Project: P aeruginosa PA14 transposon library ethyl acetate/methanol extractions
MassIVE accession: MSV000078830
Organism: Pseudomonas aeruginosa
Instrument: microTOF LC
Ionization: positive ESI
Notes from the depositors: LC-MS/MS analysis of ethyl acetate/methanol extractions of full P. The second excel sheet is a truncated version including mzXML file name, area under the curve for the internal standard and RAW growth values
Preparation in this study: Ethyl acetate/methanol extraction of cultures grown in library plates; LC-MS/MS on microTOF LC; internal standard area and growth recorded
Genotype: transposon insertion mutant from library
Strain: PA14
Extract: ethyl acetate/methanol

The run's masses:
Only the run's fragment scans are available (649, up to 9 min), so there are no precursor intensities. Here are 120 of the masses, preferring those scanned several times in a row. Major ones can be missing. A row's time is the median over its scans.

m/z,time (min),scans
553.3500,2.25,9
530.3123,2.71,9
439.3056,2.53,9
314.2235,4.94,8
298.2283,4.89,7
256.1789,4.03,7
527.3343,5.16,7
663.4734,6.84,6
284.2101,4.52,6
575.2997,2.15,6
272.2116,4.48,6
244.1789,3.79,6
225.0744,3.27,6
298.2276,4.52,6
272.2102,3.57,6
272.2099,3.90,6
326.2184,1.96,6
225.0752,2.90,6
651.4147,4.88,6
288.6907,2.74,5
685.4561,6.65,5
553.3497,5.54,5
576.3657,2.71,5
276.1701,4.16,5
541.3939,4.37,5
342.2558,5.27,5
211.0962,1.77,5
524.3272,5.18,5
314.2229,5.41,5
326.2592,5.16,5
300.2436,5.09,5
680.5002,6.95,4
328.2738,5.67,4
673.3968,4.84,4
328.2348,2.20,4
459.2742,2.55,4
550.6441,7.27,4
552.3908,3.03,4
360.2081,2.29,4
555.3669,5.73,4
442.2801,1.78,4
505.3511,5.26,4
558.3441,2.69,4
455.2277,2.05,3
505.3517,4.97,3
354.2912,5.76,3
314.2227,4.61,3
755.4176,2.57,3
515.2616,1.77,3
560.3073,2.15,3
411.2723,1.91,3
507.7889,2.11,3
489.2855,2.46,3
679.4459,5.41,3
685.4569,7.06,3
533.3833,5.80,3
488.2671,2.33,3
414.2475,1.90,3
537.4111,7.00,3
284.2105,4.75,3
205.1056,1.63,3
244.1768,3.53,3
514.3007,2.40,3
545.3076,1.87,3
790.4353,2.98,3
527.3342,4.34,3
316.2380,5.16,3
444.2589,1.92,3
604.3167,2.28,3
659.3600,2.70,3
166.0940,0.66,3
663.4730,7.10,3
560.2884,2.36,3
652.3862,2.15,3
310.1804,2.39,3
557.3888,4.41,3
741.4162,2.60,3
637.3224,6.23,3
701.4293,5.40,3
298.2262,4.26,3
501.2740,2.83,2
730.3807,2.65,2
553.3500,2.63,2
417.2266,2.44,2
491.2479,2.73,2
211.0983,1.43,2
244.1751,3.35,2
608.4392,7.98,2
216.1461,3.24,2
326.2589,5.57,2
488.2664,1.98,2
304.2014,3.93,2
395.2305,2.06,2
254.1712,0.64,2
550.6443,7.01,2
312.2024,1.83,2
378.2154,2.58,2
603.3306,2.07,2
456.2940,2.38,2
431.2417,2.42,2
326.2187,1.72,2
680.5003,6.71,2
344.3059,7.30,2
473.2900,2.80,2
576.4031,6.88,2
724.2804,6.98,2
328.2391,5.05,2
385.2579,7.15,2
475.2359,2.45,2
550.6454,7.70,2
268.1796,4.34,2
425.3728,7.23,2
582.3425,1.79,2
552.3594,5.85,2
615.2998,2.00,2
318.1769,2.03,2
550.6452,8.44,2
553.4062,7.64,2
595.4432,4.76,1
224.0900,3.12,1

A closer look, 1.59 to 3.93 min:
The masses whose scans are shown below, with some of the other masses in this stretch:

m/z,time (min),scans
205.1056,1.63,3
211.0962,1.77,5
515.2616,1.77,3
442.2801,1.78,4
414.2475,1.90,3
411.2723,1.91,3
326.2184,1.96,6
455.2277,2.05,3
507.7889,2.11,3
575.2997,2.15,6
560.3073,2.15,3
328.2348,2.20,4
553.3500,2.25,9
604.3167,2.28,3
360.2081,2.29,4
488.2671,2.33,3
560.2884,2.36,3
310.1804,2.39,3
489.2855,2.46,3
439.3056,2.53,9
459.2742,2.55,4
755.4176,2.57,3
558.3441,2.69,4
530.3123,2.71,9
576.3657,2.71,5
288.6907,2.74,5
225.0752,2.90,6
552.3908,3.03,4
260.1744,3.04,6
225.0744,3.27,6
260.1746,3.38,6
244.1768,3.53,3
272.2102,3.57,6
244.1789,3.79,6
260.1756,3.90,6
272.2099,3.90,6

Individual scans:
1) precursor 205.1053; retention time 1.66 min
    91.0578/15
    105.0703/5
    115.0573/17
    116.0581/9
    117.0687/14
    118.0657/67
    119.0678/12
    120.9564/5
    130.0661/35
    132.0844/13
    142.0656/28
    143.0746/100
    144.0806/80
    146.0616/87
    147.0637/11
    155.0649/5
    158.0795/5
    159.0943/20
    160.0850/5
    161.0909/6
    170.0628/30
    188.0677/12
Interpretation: Likely calcium adduct ion: CaC6H19N3O2+. Confidence 0.71.

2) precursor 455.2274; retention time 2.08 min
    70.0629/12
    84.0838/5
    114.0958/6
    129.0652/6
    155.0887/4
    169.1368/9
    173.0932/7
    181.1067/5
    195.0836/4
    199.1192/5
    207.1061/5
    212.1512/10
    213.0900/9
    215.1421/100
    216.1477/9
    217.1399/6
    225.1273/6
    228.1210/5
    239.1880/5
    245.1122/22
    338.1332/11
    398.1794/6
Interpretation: Ion formula probably C21H36NaO9+. This spectrum alone may not be enough to confirm it. Confidence 0.55.
Assigned peaks:
- 173.0932 C10H14NaO+
- 181.1067 C7H17O5+
- 245.1122 C13H18NaO3+

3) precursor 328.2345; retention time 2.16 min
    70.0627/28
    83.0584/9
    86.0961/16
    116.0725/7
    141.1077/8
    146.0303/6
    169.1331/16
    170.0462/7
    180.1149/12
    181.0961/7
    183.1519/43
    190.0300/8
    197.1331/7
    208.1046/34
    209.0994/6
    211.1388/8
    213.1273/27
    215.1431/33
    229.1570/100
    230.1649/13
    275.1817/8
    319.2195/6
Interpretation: Ion formula probably C14H34NO7+. This spectrum alone may not be enough to confirm it. Much of the strong signal is not assigned to this ion.

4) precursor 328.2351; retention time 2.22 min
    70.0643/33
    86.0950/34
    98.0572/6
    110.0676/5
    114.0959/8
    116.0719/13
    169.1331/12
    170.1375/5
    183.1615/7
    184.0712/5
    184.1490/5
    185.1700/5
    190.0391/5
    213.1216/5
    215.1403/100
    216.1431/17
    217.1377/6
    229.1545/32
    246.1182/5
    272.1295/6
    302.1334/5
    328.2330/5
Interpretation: Ion formula probably C14H34NO7+. This spectrum alone may not be enough to confirm it. Much of the strong signal is not assigned to this ion.

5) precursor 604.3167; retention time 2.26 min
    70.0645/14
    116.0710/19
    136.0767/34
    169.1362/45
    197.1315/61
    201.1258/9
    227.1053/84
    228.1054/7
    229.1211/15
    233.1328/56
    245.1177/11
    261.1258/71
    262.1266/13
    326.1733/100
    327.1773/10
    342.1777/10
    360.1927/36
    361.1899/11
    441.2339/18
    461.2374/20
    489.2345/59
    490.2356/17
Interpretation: Tentatively CC(C)C(N)C(=O)N1CCCC1C(=O)NC(Cc1ccc(O)cc1)C(=O)N1CCCC1C(=O)NC(CCC(N)=O)C(=O)O or a related isomer (C29H42N6O8, [M+H]+). The selected precursor is its M+1 isotope peak. Confidence 0.60.

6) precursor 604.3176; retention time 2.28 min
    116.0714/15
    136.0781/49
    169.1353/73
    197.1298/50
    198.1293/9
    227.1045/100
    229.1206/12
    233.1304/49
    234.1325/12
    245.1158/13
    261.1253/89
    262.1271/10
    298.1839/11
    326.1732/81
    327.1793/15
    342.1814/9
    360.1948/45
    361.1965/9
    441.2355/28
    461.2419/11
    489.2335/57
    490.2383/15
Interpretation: [M+H]+ of C29H42N6O8; probably CC(C)C(N)C(=O)N1CCCC1C(=O)NC(Cc1ccc(O)cc1)C(=O)N1CCCC1C(=O)NC(CCC(N)=O)C(=O)O or a near isomer. The selected precursor is its M+1 isotope peak. Confidence 0.72.

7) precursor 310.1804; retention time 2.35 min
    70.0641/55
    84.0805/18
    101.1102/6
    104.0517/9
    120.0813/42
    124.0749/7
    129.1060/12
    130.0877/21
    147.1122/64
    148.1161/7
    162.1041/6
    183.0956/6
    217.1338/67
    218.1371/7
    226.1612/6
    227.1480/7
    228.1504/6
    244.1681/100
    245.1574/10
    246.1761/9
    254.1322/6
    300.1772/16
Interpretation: Ion formula probably C15H24N3O4+. This spectrum alone may not be enough to confirm it. Confidence 0.64.
Chance of each structure for C15H23N3O4 [M+H]+:
- Pro-Pro-Pro, O=C(O)C1CCCN1C(=O)C1CCCN1C(=O)C1CCCN1 0.35
- none of these 0.65
Assigned peaks:
- 70.0641 C4H8N+
- 84.0805 C5H10N+
- 120.0813 C8H10N+
- 124.0749 C7H10NO+
- 130.0877 C6H12NO2+
- 147.1122 C6H15N2O2+
- 217.1338 C13H17N2O+
- 228.1504 C14H18N3+
- 244.1681 C11H22N3O3+

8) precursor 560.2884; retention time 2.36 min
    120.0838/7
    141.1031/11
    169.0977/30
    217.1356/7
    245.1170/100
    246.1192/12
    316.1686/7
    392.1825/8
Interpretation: Ion formula probably C24H42N5O10+. A better scan would help confirm this. Confidence 0.67.
Chance of each structure for C24H41N5O10 [M+H]+:
- CCC(C)C(NC(=O)C(CCC(=O)O)NC(=O)C(N)C(C)O)C(=O)N1CCCC1C(=O)NC(C(=O)O)C(C)O (in silico) 0.08
- CC(C)CC(NC(=O)C(CCC(=O)O)NC(=O)C(N)C(C)O)C(=O)N1CCCC1C(=O)NC(C(=O)O)C(C)O (in silico) 0.05
- none of these 0.87
Assigned peaks:
- 141.1031 C7H13N2O+
- 169.0977 C8H13N2O2+
- 217.1356 C13H17N2O+
- 245.1170 C15H17O3+
- 316.1686 C10H26N3O8+

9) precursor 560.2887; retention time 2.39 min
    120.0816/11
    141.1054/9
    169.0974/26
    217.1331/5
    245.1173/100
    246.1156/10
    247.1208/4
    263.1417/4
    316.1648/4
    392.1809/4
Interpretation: C24H42N5O10+; most likely C24H41N5O10 as [M+H]+. No structure assigned. A better scan would help confirm this. Confidence 0.77.
Chance of each structure for C24H41N5O10 [M+H]+:
- CCC(C)C(NC(=O)C(CCC(=O)O)NC(=O)C(N)C(C)O)C(=O)N1CCCC1C(=O)NC(C(=O)O)C(C)O (in silico) 0.09
- CC(C)CC(NC(=O)C(CCC(=O)O)NC(=O)C(N)C(C)O)C(=O)N1CCCC1C(=O)NC(C(=O)O)C(C)O (in silico) 0.05
- none of these 0.86
Assigned peaks:
- 120.0816 C8H10N+
- 169.0974 C8H13N2O2+
- 217.1331 C13H17N2O+
- 245.1173 C15H17O3+
- 316.1648 C12H22N5O5+
- 392.1809 C14H26N5O8+

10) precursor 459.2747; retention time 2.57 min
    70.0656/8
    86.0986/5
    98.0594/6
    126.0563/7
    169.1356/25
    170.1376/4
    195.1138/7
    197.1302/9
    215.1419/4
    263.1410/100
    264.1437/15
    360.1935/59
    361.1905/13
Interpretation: Ion formula probably C27H39O6+. This spectrum alone may not be enough to confirm it. Much of the strong signal is not assigned to this ion.

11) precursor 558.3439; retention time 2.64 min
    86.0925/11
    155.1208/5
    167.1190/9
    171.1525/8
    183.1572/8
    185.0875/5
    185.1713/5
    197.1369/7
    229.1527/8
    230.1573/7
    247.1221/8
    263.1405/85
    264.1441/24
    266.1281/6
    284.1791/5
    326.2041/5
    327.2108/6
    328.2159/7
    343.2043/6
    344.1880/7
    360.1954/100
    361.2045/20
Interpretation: Ion formula probably C28H44N7O5+. This ion alone may not settle the call. Confidence 0.74.
Assigned peaks:
- 167.1190 C9H15N2O+
- 229.1527 C11H21N2O3+
- 247.1221 C17H15N2+
- 266.1281 C16H16N3O+
- 328.2159 C18H26N5O+
- 344.1880 C20H26NO4+

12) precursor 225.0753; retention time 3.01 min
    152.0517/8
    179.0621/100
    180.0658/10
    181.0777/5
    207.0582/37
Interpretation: Ion formula probably C12H9N4O+.

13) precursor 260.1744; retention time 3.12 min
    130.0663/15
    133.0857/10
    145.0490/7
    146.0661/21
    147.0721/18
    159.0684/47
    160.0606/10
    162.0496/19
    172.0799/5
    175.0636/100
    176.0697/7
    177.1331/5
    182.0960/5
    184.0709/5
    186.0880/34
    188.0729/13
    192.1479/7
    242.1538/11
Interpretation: Likely calcium adduct ion: CaC15H26N+. Confidence 0.82.

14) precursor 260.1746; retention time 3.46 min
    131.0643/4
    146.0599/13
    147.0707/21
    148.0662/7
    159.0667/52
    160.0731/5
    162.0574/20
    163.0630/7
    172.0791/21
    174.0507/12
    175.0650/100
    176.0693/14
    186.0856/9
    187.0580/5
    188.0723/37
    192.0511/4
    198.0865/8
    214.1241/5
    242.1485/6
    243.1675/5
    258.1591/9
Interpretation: Likely calcium adduct ion: CaC15H26N+. Confidence 0.82.

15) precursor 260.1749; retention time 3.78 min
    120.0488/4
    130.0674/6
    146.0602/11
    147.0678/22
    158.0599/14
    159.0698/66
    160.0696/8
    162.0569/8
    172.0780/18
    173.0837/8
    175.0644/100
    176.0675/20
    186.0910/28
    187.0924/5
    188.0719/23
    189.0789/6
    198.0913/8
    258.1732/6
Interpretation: Likely calcium adduct ion: CaC15H26N+. Confidence 0.82.

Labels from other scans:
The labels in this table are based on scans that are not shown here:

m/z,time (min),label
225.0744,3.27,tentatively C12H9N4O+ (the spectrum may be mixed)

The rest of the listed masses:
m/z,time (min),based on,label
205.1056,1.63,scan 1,probably a calcium adduct ion
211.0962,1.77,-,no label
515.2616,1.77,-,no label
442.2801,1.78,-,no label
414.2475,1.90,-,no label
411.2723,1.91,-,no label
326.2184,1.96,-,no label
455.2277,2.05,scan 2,tentatively C21H36NaO9+
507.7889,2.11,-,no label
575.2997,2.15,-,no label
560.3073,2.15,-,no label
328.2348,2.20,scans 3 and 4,tentatively C14H34NO7+ (the spectrum may be mixed)
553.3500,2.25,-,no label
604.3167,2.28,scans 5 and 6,perhaps an isotope peak of C29H43N6O8+
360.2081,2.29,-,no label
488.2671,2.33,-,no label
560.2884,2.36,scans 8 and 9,probably C24H41N5O10 [M+H]+
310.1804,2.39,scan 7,tentatively C15H24N3O4+
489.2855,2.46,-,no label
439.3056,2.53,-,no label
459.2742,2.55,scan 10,tentatively C27H39O6+ (the spectrum may be mixed)
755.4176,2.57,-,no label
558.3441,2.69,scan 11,tentatively C28H44N7O5+
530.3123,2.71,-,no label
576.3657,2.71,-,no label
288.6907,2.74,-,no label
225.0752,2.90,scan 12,tentatively C12H9N4O+
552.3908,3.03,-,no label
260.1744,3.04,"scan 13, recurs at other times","probably a calcium adduct ion (perhaps background, or a peak's tail)"
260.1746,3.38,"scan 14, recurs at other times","probably a calcium adduct ion (perhaps background, or a peak's tail)"
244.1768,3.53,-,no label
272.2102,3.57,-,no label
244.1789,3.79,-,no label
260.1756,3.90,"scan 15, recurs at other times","probably a calcium adduct ion (perhaps background, or a peak's tail)"
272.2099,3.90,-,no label